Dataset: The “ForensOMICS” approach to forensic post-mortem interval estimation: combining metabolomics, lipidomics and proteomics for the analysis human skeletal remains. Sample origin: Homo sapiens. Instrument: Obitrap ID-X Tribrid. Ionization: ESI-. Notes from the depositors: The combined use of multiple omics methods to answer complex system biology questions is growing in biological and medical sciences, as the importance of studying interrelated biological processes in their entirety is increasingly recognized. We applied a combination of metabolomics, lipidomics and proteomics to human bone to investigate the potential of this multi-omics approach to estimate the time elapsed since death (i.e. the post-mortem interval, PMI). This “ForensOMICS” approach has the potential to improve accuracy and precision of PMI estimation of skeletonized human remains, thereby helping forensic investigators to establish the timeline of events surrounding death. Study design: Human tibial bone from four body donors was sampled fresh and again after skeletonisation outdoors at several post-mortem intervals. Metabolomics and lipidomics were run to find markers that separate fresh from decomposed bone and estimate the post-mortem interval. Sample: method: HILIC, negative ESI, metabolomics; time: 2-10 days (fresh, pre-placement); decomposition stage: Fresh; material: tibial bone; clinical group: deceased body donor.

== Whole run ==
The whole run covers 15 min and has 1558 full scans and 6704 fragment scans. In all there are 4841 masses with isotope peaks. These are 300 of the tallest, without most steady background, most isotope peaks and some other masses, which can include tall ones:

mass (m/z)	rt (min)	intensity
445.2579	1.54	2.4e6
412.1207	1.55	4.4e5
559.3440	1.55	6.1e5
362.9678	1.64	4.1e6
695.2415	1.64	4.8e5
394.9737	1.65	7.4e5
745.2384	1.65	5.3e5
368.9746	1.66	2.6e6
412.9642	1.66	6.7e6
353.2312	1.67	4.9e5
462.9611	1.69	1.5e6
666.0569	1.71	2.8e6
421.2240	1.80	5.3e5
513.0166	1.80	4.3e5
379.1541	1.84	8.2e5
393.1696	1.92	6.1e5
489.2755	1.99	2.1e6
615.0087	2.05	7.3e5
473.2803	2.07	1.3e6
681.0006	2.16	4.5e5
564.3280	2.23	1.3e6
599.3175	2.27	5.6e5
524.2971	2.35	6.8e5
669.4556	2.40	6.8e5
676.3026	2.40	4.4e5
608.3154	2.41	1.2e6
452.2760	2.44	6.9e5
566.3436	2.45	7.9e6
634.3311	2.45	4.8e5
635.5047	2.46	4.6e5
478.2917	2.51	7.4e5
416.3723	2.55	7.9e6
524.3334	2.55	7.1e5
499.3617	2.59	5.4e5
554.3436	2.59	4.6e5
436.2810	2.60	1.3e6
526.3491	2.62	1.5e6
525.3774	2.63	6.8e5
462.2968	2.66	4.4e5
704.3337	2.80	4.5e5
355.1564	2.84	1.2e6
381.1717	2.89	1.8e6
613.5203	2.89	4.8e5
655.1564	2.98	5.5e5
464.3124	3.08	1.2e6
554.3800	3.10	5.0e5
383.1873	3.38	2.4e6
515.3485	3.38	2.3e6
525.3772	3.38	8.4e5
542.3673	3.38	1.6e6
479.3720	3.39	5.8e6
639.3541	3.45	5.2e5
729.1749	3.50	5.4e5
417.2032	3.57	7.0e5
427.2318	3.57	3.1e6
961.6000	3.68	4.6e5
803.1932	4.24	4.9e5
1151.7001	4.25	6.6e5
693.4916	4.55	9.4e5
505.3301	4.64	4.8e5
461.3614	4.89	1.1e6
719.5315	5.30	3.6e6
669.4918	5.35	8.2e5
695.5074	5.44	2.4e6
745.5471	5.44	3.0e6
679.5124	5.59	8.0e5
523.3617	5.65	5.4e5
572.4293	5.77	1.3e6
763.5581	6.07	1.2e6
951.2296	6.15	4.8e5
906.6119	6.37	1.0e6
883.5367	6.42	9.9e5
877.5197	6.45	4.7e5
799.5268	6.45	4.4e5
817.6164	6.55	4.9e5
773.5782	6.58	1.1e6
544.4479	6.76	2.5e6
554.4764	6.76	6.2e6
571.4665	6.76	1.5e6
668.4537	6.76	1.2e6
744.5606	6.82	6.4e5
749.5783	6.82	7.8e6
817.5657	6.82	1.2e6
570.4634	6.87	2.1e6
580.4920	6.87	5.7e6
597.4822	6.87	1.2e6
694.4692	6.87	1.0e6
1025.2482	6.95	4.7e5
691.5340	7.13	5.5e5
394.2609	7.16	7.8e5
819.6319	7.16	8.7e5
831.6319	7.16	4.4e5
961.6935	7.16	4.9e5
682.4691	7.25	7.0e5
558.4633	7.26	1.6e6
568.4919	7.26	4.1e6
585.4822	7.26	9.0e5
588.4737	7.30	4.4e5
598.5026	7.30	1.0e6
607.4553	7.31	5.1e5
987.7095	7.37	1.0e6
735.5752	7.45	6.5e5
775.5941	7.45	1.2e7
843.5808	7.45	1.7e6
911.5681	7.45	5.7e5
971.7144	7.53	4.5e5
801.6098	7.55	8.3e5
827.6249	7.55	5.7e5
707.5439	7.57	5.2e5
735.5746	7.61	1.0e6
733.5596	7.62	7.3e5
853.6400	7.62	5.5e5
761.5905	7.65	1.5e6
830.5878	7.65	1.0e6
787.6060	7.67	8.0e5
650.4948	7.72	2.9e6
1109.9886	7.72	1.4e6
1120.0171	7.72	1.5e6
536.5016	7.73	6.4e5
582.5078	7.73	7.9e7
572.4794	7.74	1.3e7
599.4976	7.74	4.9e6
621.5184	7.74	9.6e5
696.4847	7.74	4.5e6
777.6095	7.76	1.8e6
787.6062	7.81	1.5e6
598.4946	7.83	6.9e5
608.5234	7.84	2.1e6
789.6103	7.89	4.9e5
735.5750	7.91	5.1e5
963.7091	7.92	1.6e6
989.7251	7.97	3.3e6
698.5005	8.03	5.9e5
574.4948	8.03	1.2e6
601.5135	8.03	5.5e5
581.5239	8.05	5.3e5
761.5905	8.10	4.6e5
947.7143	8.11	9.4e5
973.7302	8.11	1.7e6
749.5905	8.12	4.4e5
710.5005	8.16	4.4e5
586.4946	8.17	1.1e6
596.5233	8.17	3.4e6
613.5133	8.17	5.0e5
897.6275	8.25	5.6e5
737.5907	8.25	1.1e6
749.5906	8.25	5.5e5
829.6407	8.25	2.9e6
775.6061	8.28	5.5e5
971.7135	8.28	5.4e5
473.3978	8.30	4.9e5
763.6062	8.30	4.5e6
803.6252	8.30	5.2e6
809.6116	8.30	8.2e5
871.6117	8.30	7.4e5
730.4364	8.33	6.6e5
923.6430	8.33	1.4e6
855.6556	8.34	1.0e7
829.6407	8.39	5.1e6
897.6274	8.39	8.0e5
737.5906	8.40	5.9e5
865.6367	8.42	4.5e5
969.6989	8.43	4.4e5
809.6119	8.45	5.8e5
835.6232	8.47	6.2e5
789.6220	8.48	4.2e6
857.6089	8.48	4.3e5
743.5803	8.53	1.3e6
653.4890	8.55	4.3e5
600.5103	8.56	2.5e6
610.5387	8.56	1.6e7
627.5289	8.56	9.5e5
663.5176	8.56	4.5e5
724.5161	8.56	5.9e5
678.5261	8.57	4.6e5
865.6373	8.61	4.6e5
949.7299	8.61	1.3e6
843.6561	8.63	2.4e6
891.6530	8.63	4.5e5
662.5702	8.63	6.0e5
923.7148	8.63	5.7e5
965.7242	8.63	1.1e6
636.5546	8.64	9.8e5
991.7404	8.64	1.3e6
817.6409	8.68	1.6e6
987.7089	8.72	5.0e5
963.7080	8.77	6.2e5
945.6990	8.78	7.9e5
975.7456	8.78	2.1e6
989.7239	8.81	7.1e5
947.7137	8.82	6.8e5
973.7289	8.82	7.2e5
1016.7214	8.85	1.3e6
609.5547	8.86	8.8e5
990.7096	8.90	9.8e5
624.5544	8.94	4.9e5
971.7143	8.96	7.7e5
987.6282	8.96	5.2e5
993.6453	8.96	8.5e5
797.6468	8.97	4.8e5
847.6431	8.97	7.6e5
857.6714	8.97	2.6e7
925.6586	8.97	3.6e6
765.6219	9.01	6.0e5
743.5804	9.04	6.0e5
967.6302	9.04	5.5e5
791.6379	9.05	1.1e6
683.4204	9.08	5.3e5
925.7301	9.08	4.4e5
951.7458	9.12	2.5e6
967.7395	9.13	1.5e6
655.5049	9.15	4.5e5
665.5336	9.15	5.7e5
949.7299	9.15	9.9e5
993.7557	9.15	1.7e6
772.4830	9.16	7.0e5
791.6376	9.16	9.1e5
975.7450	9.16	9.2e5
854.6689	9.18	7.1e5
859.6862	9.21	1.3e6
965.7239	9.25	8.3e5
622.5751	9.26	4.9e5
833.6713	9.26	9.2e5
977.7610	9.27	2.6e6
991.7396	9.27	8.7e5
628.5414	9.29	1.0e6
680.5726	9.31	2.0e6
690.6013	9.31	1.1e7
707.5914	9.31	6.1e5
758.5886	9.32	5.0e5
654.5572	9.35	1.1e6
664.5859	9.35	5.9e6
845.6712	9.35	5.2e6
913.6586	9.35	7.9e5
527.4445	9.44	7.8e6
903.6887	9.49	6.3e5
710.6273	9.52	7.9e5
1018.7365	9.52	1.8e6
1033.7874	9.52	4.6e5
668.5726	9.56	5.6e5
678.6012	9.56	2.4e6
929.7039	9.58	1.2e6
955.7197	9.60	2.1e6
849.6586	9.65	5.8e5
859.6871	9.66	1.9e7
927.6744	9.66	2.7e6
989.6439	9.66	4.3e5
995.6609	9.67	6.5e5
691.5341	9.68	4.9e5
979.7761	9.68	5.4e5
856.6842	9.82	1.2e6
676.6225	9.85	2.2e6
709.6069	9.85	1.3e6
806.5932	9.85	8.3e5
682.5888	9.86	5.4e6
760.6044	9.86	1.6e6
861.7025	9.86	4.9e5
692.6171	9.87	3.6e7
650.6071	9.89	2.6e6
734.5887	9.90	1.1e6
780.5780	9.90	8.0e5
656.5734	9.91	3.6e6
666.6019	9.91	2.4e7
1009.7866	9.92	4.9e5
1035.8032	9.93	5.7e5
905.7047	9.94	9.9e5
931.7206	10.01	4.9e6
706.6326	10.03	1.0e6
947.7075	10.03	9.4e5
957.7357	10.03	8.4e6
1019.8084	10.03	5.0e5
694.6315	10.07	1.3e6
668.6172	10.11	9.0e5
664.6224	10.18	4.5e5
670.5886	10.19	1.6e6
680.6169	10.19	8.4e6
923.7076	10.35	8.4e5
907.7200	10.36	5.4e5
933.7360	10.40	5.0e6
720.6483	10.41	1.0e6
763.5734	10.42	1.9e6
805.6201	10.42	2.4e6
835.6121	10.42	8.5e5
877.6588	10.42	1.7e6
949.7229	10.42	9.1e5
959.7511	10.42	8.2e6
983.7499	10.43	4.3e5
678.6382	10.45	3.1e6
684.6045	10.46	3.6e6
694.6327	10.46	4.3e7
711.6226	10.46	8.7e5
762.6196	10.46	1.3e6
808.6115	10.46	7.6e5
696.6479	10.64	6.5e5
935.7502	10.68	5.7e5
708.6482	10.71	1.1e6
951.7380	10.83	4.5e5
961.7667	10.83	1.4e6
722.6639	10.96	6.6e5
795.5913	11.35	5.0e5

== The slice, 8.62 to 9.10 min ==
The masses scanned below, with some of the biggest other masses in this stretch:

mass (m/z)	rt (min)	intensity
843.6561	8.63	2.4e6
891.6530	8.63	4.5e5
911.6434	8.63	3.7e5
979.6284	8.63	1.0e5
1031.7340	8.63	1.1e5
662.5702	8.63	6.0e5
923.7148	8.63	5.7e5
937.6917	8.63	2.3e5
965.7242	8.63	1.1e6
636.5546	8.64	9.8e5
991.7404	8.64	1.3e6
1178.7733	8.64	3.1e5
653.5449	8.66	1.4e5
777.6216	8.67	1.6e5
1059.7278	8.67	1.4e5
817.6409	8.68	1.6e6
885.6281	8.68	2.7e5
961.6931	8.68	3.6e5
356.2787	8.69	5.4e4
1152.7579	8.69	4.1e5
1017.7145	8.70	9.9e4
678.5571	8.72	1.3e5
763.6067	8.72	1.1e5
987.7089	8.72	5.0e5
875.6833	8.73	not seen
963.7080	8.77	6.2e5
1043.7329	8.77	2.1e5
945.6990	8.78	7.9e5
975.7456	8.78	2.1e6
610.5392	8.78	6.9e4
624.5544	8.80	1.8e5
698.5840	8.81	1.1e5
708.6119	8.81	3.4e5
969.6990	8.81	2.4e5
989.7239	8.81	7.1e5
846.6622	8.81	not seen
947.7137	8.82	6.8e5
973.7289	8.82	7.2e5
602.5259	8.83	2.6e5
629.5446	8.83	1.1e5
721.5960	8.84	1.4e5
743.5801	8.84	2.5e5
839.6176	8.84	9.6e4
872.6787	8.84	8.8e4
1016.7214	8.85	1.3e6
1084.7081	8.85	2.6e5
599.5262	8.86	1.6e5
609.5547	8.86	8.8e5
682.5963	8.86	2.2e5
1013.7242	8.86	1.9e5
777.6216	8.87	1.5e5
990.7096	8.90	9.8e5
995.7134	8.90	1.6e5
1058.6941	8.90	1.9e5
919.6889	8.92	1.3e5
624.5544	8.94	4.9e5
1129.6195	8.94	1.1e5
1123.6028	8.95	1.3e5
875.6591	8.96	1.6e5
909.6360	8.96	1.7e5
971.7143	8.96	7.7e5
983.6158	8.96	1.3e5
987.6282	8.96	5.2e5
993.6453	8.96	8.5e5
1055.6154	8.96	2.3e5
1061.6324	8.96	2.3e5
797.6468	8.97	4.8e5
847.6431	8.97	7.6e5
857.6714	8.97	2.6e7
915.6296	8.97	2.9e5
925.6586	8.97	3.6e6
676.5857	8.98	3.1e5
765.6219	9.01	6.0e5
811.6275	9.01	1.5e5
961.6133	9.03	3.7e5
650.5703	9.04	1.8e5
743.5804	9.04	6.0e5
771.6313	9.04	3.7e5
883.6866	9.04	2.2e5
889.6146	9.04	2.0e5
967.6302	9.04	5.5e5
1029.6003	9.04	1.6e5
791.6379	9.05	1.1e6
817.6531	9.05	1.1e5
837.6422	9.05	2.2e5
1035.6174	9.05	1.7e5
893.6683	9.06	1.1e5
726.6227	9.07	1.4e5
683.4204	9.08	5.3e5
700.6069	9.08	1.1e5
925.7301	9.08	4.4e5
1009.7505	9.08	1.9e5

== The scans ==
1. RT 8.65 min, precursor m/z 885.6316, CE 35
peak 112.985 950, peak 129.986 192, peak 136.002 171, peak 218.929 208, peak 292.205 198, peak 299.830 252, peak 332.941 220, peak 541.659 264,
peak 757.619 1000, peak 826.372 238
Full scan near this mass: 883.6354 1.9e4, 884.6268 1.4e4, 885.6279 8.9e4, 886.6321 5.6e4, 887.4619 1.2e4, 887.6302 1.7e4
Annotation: Ion formula probably C46H91N2NaO10P-. This ion alone may not settle the call. Confidence 0.80.
Peaks: 112.985 = C2H2NaO4- | 218.929 = C3HNaO8P-

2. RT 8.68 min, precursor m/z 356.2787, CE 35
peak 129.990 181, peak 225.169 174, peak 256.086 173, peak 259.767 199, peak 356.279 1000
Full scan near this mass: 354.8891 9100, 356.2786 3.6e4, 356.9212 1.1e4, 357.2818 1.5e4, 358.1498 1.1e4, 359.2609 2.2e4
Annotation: Ion formula probably C20H38NO4-. May be an in-source fragment.

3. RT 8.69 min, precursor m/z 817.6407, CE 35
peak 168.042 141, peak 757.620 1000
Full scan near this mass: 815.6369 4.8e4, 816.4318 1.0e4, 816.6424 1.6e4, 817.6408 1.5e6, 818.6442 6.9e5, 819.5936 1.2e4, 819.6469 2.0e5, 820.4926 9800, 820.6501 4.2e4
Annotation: Lipid SM 39:1;O2 (C44H89N2O6P, [M+HCOO]-); chains and positions are not fixed. Confidence 0.99.
Peaks: 168.042 = C4H11NO4P- | 757.620 = C43H86N2O6P- (C2H4O2 lost)

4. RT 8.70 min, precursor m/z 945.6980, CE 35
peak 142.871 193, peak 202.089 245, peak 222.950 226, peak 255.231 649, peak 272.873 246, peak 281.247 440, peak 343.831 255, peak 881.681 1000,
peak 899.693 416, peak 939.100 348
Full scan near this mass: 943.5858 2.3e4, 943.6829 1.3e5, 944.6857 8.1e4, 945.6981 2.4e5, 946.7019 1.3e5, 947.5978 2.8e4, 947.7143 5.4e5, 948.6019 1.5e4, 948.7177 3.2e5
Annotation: Ion formula probably C56H97O11-. A better scan would help confirm this. Confidence 0.87.
Peaks: 255.231 = C16H31O2- | 281.247 = C18H33O2- | 881.681 = C55H93O8- (CH2O2 + H2O lost) | 899.693 = C55H95O9- (CH2O2 lost)

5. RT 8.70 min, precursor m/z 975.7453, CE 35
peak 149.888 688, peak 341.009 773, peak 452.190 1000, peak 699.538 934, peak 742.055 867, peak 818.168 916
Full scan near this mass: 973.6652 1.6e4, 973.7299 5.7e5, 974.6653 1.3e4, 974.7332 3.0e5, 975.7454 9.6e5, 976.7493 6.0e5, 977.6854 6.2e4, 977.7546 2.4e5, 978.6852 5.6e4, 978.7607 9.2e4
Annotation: Ion formula probably C65H99O6-. Some main peaks are unassigned, so the spectrum may be mixed.

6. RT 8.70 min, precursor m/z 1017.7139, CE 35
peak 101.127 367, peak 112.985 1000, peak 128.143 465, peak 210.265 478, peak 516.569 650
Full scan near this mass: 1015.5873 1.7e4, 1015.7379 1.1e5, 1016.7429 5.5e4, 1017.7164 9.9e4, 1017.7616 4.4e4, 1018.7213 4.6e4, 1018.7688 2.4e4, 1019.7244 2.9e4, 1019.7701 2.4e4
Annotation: Ion formula probably C59H101O13-. This ion alone may not settle the call. Some main peaks are unassigned, so the spectrum may be mixed.

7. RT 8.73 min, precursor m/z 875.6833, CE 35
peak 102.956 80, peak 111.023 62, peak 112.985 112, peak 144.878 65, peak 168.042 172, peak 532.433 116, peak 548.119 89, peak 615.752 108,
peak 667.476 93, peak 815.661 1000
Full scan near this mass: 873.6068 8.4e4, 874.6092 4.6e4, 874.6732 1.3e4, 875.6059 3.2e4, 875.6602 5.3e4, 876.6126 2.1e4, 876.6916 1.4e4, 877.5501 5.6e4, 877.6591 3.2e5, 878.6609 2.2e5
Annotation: A weak lead: SM 42:1;O3, C47H95N2O7P, [M+HCOO]-. Confidence 0.68.
Peaks: 168.042 = C4H11NO4P- | 815.661 = C46H92N2O7P- (C2H4O2 lost)

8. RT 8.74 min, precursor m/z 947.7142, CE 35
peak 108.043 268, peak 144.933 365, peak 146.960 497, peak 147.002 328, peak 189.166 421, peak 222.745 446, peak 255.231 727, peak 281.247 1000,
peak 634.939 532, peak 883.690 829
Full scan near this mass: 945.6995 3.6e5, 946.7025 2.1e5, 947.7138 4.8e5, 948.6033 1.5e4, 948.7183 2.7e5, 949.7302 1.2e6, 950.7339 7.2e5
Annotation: Ion formula probably C56H97O11-. The selected precursor is its M+2 isotope peak.

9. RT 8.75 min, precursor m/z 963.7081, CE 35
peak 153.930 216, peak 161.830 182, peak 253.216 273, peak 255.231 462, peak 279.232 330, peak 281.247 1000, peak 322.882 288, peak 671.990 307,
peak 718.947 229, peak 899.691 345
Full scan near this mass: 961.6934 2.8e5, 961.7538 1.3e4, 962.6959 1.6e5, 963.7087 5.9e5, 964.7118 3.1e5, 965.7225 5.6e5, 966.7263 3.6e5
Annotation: Ion formula probably C56H99O12-. This ion alone may not settle the call. Confidence 0.53.
Peaks: 253.216 = C16H29O2- | 255.231 = C16H31O2- | 279.232 = C18H31O2- | 281.247 = C18H33O2- | 899.691 = C55H95O9- (CH2O2 + H2O lost)

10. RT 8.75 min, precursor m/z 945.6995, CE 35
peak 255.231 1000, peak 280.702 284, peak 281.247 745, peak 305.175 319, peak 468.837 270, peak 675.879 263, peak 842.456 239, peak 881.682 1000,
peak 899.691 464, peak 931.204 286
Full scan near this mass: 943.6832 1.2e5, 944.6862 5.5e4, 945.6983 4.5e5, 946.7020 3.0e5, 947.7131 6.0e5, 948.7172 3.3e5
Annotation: Ion formula probably C56H97O11-. A better scan would help confirm this. Confidence 0.87.
Peaks: 255.231 = C16H31O2- | 281.247 = C18H33O2- | 305.175 = C18H25O4- | 881.682 = C55H93O8- (CH2O2 + H2O lost) | 899.691 = C55H95O9- (CH2O2 lost)

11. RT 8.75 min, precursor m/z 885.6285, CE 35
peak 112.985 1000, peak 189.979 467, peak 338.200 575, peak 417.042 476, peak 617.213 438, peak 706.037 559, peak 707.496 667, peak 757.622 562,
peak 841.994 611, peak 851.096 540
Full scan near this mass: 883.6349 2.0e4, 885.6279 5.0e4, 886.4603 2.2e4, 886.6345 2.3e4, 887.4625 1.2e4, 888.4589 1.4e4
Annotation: Elutes with scan 3, and together they fit one molecule, C44H89N2O6P, as [M+HCOO]- there and [M+HCOO+HCOONa]- here. The ion is then C46H91N2NaO10P-.

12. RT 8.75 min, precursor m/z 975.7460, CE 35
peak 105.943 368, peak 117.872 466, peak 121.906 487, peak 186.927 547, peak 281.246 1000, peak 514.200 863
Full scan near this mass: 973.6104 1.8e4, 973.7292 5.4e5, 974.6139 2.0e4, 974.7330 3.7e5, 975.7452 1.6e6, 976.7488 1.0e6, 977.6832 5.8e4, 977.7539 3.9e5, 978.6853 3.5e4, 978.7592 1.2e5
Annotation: Ion formula probably C65H99O6-. A better scan would help confirm this. Some main peaks are unassigned, so the spectrum may be mixed.

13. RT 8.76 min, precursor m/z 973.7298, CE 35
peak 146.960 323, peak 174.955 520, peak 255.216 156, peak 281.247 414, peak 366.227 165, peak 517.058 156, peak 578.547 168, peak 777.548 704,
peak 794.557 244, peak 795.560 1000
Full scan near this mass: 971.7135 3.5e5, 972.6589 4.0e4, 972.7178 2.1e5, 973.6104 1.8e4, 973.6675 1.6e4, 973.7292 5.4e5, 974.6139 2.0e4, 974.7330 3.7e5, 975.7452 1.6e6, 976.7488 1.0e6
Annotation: The ion is C58H101O11-. A better scan would help confirm this. Confidence 0.94.
Peaks: 281.247 = C18H33O2- | 777.548 = C45H77O10- (C13H24O lost) | 795.560 = C45H79O11- (C13H22 lost)

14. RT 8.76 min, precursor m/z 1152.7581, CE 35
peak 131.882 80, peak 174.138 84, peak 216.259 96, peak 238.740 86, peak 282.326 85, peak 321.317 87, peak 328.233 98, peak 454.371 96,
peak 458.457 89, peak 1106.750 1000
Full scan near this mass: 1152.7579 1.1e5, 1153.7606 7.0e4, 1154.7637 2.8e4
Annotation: The ion is C59H110NO20-. Confidence 0.96. Likely class: Sphingolipids. A better scan would help confirm this.
Peaks: 321.317 = C22H41O- | 454.371 = C30H48NO2- | 458.457 = C28H60NO3- | 1106.750 = C58H108NO18- (CH2O2 lost)

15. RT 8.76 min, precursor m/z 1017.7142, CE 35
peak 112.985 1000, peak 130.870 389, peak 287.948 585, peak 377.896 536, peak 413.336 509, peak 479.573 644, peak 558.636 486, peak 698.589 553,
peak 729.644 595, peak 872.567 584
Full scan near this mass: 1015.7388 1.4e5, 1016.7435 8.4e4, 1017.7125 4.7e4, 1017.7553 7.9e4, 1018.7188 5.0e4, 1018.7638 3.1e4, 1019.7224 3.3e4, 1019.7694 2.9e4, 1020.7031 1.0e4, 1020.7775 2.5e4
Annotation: Ion formula probably C59H101O13-. This ion alone may not settle the call. Some main peaks are unassigned, so the spectrum may be mixed. The spectrum may be mixed.

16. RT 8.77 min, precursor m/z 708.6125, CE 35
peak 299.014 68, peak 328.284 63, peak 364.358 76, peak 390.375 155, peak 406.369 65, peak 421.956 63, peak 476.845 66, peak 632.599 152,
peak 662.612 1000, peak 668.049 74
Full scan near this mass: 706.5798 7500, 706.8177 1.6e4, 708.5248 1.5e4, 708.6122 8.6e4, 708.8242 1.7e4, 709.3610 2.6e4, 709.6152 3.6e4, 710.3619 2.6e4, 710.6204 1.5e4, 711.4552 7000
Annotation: Ion formula probably C43H82NO6-. Confidence 0.83.
Peaks: 328.284 = C19H38NO3- | 364.358 = C24H46NO- | 390.375 = C26H48NO- | 406.369 = C26H48NO2- | 632.599 = C41H78NO3- (C2H4O3 lost) | 662.612 = C42H80NO4- (CH2O2 lost)

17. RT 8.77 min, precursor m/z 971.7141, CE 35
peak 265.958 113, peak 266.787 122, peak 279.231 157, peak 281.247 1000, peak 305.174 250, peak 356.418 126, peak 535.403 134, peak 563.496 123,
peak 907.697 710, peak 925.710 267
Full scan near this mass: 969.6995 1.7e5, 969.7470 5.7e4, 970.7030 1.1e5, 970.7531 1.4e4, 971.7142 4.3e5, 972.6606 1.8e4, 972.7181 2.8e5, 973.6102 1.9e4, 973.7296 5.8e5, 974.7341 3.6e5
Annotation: Ion formula probably C58H99O11-. Confidence 0.82.
Peaks: 279.231 = C18H31O2- | 281.247 = C18H33O2- | 305.174 = C18H25O4- | 535.403 = C32H55O6- | 907.697 = C57H95O8- (CH2O2 + H2O lost) | 925.710 = C57H97O9- (CH2O2 lost)

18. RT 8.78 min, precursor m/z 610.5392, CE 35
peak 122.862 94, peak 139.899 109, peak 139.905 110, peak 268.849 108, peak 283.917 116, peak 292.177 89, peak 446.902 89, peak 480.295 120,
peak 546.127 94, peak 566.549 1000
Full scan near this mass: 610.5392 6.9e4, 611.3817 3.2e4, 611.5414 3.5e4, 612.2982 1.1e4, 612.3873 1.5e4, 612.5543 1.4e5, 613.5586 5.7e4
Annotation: Reads as inorganic or metal-containing ion. Confidence 0.65.

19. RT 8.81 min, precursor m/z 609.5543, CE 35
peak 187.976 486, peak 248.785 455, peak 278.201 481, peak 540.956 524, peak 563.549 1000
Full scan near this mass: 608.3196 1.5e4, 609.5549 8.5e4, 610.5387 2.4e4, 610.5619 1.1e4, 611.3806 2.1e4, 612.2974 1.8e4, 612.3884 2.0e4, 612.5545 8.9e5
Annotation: Ion formula probably C37H73N2O4-. Confidence 0.62.
Peaks: 563.549 = C36H71N2O2- (CH2O2 lost)

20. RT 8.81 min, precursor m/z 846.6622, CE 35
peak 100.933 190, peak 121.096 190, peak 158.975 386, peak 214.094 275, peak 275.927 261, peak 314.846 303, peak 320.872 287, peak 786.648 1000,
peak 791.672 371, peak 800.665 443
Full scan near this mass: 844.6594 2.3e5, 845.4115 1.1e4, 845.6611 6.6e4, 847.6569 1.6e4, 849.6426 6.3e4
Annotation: A weak lead: HexCer 39:0;O3, C45H89NO9, [M+CH3COO]-. Some main peaks are unassigned, so the spectrum may be mixed.

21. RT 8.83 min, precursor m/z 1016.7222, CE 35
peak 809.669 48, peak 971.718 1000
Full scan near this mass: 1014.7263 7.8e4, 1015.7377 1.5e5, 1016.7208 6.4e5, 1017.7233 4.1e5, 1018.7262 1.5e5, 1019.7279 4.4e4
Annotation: Ion formula probably C55H102NO15-. Confidence 0.67.

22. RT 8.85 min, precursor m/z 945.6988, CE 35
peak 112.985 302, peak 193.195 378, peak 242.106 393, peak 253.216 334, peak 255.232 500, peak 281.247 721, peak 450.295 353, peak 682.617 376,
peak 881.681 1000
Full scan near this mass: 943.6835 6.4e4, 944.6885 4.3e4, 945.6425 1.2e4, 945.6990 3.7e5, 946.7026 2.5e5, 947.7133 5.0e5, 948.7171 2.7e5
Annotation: Ion formula probably C56H97O11-. A better scan would help confirm this. Confidence 0.87.
Peaks: 193.195 = C14H25- | 253.216 = C16H29O2- | 255.232 = C16H31O2- | 281.247 = C18H33O2- | 881.681 = C55H93O8- (CH2O2 + H2O lost)

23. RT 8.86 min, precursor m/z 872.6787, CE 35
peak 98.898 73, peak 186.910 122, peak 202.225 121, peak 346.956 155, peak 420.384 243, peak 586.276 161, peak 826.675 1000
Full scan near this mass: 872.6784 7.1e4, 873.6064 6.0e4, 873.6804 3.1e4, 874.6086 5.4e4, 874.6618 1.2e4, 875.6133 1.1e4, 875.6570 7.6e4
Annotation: Ion formula probably C49H94NO11-. Confidence 0.55.
Peaks: 420.384 = C27H50NO2- | 826.675 = C48H92NO9- (CH2O2 lost)

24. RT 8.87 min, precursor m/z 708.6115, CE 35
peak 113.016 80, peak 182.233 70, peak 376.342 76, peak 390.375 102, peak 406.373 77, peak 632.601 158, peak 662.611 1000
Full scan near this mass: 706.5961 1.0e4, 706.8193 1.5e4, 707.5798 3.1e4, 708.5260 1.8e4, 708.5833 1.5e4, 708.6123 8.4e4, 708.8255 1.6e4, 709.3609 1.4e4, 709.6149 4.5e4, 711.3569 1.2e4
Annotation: Ion formula probably C43H82NO6-. Confidence 0.83.
Peaks: 376.342 = C21H46NO4- | 390.375 = C26H48NO- | 632.601 = C41H78NO3- (C2H4O3 lost) | 662.611 = C42H80NO4- (CH2O2 lost)

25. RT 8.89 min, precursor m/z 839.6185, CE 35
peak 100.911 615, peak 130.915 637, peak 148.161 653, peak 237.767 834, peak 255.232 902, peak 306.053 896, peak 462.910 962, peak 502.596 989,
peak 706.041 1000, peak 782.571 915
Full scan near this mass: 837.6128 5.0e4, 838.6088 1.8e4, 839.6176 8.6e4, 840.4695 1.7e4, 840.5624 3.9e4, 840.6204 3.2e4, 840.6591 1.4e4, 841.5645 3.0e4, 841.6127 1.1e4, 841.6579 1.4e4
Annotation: Ion formula probably C45H89N2NaO8P-. This ion alone may not settle the call.

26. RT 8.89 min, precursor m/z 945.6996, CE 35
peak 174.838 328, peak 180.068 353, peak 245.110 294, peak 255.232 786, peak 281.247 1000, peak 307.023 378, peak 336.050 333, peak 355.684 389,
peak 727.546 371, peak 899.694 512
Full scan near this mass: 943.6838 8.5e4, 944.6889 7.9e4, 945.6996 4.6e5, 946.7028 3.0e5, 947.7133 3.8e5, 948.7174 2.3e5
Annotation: Ion formula probably C56H97O11-. A better scan would help confirm this. Confidence 0.87.
Peaks: 255.232 = C16H31O2- | 281.247 = C18H33O2- | 727.546 = C45H75O7- | 899.694 = C55H95O9- (CH2O2 lost)

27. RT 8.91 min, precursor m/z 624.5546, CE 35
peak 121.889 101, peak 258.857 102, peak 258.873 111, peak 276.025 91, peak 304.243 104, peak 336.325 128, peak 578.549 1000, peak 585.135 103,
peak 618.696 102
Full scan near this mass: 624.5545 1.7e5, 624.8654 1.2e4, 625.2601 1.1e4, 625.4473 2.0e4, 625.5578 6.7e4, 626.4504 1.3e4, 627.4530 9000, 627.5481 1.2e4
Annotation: Ion formula probably C38H74NO5-. Confidence 0.81.
Peaks: 336.325 = C22H42NO- | 578.549 = C37H72NO3- (CH2O2 lost)

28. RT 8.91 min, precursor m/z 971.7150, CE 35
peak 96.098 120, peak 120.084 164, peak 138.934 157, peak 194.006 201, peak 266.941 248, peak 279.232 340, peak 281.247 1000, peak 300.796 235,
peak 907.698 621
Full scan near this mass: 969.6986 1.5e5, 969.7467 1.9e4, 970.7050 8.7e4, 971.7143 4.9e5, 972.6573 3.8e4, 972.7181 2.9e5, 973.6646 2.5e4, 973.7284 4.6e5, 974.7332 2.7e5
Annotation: Ion formula probably C58H99O11-.
Peaks: 279.232 = C18H31O2- | 281.247 = C18H33O2- | 907.698 = C57H95O8- (CH2O2 + H2O lost)

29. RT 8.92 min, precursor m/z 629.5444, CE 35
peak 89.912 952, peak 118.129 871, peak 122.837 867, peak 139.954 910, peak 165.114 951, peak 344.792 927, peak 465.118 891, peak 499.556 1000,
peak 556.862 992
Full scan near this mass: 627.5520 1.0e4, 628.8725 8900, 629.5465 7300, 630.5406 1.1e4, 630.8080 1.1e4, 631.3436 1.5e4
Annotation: Reads as inorganic or metal-containing ion. Confidence 0.65.

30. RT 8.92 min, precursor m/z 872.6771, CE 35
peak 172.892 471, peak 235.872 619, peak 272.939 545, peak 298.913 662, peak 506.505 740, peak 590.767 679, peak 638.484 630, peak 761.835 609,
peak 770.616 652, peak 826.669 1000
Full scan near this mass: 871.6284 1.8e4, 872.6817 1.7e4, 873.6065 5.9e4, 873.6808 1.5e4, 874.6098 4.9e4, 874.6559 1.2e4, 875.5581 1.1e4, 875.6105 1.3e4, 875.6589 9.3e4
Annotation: Ion formula probably C49H94NO11-. A better scan would help confirm this. Some main peaks are unassigned, so the spectrum may be mixed.

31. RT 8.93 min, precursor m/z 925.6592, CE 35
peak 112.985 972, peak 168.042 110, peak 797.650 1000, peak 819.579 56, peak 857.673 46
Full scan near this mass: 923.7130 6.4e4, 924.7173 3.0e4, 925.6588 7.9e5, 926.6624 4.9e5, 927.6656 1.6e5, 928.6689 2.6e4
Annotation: Ion formula probably C49H95N2NaO10P-. This ion alone may not settle the call. Confidence 0.89.
Peaks: 112.985 = C2H2NaO4-

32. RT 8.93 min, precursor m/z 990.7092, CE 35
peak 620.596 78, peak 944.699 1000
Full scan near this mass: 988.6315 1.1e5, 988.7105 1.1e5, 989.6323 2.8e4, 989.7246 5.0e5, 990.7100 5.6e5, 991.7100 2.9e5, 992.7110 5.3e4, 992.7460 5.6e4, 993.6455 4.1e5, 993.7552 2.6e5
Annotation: Likely formula C52H99NO13 ([M+HCOO]-, ion C53H100NO15-). A better scan would help confirm this. Confidence 0.70.
Peaks: 620.596 = C40H78NO3- | 944.699 = C52H98NO13- (CH2O2 lost)

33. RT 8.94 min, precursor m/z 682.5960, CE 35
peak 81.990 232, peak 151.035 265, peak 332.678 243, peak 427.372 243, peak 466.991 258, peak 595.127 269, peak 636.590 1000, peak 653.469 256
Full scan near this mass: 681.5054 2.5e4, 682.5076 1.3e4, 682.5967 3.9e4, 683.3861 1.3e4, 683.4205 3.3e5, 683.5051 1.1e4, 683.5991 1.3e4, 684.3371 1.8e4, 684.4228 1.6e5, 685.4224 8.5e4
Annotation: Ion formula probably C41H80NO6-. Some main peaks are unassigned, so the spectrum may be mixed.

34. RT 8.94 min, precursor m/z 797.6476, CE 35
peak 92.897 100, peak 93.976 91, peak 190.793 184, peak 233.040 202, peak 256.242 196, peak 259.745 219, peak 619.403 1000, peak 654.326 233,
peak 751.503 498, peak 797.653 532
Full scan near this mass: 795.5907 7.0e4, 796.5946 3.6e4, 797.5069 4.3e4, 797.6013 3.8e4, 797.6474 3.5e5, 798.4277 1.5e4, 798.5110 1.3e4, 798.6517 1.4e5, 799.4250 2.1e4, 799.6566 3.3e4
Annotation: The ion is C46H90N2O6P-. This ion alone may not settle the call. Some main peaks are unassigned, so the spectrum may be mixed.

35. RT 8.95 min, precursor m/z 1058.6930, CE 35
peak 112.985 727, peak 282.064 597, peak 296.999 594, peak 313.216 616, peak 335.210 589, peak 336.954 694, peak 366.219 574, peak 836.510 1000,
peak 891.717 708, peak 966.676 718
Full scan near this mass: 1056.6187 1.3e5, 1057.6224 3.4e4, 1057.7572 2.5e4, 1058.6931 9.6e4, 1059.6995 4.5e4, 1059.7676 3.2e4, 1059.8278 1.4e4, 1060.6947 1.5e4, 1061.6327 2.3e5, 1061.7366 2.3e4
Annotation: Elutes with scan 32, and the two masses fit one molecule, C52H99NO13, as [M+HCOO]- there and [M+HCOO+HCOONa]- here. That would make the ion C54H101NNaO17-.
Peaks: 112.985 = C2H2NaO4-

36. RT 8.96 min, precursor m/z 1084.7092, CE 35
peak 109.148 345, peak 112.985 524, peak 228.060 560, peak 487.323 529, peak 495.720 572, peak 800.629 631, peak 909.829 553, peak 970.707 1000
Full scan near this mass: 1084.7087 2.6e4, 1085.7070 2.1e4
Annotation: Ion formula probably C56H103NNaO17-. This ion alone may not settle the call. Confidence 0.90.
Peaks: 112.985 = C2H2NaO4-

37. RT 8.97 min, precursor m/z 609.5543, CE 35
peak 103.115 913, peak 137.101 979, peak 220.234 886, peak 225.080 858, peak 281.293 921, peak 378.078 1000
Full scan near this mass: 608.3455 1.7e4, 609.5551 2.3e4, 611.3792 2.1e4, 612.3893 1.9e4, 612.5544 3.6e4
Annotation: Ion formula probably C37H73N2O4-. A better scan would help confirm this. Some main peaks are unassigned, so the spectrum may be mixed.

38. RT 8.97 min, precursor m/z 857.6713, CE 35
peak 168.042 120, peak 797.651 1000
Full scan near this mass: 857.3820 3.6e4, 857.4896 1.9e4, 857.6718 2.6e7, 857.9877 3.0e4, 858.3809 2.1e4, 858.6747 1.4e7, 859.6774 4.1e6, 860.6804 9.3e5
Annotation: Lipid SM 42:2;O2 (C47H93N2O6P, [M+HCOO]-); chains and positions are not fixed. Confidence 1.00.
Peaks: 168.042 = C4H11NO4P- | 797.651 = C46H90N2O6P- (C2H4O2 lost)

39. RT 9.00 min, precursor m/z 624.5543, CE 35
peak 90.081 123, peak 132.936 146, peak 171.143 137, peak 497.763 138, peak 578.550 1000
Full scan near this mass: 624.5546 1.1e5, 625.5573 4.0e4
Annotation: Ion formula probably C38H74NO5-. Confidence 0.81. Likely class: Sphingolipids.
Peaks: 578.550 = C37H72NO3- (CH2O2 lost)

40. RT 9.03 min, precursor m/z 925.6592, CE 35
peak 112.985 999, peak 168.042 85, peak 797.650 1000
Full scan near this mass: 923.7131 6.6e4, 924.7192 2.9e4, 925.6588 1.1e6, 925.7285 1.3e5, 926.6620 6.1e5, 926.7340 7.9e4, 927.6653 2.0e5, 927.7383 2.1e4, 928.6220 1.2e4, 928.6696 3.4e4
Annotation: Comes out with scan 38, and the two masses fit one molecule, C47H93N2O6P, as [M+HCOO]- there and [M+HCOO+HCOONa]- here. So this ion is probably C49H95N2NaO10P-.
Peaks: 112.985 = C2H2NaO4-

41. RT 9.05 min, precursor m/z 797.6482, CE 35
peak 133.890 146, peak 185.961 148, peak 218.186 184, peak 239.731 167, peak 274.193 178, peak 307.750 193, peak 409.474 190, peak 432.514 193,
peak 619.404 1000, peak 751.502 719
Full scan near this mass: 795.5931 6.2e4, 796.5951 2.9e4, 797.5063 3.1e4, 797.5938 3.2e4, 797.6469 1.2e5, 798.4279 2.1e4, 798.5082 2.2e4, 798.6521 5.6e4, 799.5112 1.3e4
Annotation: The ion is C46H90N2O6P-. This ion alone may not settle the call. Some main peaks are unassigned, so the spectrum may be mixed.

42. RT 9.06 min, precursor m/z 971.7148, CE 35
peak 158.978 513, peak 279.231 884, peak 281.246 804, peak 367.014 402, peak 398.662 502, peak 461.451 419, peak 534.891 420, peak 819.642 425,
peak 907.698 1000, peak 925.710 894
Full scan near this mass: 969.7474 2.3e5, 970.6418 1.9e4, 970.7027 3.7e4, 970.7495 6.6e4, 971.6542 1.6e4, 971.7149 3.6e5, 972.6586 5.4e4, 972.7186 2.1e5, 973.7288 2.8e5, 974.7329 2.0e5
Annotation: Ion formula probably C58H99O11-. A better scan would help confirm this. Confidence 0.80.
Peaks: 279.231 = C18H31O2- | 281.246 = C18H33O2- | 819.642 = C53H87O6- (C5H12O5 lost) | 907.698 = C57H95O8- (CH2O2 + H2O lost) | 925.710 = C57H97O9- (CH2O2 lost)

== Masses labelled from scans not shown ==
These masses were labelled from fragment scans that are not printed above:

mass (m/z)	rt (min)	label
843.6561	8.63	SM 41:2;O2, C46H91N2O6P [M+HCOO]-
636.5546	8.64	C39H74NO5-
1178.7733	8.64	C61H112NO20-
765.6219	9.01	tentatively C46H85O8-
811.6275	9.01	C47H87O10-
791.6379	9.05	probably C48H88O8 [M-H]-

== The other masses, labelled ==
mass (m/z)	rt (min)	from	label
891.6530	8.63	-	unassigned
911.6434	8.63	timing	probably [M+HCOO+HCOONa]- of the molecule that gives 843.6561 (SM 41:2;O2)
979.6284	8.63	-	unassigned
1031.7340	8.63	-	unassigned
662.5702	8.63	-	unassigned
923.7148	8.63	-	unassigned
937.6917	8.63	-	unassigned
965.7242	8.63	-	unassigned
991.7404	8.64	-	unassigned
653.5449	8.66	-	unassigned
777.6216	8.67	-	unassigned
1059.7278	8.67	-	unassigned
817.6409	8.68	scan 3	SM 39:1;O2, C44H89N2O6P [M+HCOO]-
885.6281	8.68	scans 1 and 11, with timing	probably [M+HCOO+HCOONa]- of the molecule that gives 817.6409 (SM 39:1;O2)
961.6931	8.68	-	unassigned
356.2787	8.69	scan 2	tentatively C20H38NO4-
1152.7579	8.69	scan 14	probably C59H110NO20-
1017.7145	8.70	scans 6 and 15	tentatively C59H101O13- (the spectrum may be mixed)
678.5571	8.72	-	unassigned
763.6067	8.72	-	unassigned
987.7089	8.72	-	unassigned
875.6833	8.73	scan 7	tentatively SM 42:1;O3, C47H95N2O7P [M+HCOO]- (not in the survey scan, so doubtful)
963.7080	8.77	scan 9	tentatively C56H99O12-
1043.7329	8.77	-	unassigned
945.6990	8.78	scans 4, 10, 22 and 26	tentatively C56H97O11-
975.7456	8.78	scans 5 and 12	tentatively C65H99O6- (the spectrum may be mixed)
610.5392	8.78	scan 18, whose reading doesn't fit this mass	unassigned
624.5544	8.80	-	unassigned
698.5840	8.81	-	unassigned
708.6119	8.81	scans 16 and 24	tentatively C43H82NO6-
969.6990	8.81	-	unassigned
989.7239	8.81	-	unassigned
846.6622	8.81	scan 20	tentatively HexCer 39:0;O3, C45H89NO9 [M+CH3COO]- (the spectrum may be mixed) (not in the survey scan, so doubtful)
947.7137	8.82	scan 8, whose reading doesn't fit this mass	unassigned
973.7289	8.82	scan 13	probably C58H101O11-
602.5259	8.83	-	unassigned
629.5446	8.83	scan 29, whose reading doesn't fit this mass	unassigned
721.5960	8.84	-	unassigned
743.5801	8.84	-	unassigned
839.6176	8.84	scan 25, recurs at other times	tentatively C45H89N2NaO8P- (perhaps background, or a peak's tail)
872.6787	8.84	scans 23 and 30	tentatively C49H94NO11-
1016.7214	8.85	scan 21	tentatively C55H102NO15-
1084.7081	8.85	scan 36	tentatively C56H103NNaO17-
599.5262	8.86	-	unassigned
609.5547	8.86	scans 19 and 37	tentatively C37H73N2O4-
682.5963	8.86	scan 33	tentatively C41H80NO6- (the spectrum may be mixed)
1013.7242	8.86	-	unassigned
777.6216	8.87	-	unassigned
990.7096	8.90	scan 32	probably C52H99NO13 [M+HCOO]-
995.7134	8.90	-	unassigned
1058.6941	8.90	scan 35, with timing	probably [M+HCOO+HCOONa]- of the molecule that gives 990.7096 (C52H99NO13)
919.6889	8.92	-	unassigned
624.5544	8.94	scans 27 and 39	tentatively C38H74NO5-
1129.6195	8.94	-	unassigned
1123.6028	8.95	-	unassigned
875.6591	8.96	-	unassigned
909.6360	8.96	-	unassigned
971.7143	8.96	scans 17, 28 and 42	tentatively C58H99O11-
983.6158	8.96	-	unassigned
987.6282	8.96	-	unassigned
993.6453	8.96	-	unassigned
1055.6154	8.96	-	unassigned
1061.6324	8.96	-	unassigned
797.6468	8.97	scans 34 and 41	probably C46H90N2O6P- (the spectrum may be mixed)
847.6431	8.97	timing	probably [M+Cl]- of the molecule that gives 857.6714 (SM 42:2;O2)
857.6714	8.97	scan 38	SM 42:2;O2, C47H93N2O6P [M+HCOO]-
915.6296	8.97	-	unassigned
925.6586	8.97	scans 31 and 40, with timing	probably [M+HCOO+HCOONa]- of the molecule that gives 857.6714 (SM 42:2;O2)
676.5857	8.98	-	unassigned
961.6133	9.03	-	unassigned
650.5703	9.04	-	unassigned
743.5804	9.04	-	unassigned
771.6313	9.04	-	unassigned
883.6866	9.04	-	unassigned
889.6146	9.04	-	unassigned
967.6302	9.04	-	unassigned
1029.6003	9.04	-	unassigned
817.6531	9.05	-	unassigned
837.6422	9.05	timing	probably [M+HCOO]- of the molecule that gives 791.6379 (C48H88O8)
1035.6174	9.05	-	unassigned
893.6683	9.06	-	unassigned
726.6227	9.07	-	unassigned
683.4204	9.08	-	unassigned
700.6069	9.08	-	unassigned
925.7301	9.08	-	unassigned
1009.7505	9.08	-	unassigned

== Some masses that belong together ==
- At 8.63 min, 2 masses probably come from one molecule, SM 41:2;O2 (C46H91N2O6P): 843.6561 [M+HCOO]- and 911.6434 [M+HCOO+HCOONa]-.
- At 8.68 min, 2 masses probably come from one molecule, SM 39:1;O2 (C44H89N2O6P): 817.6409 [M+HCOO]- and 885.6281 [M+HCOO+HCOONa]-.
- At 8.90 min, 2 masses probably come from one molecule, C52H99NO13: 990.7096 [M+HCOO]- and 1058.6941 [M+HCOO+HCOONa]-.
- At 8.97 min, 3 masses probably come from one molecule, SM 42:2;O2 (C47H93N2O6P): 857.6714 [M+HCOO]-, 847.6431 [M+Cl]- and 925.6586 [M+HCOO+HCOONa]-.
- At 9.05 min, 2 masses probably come from one molecule, C48H88O8: 791.6379 [M-H]- and 837.6422 [M+HCOO]-.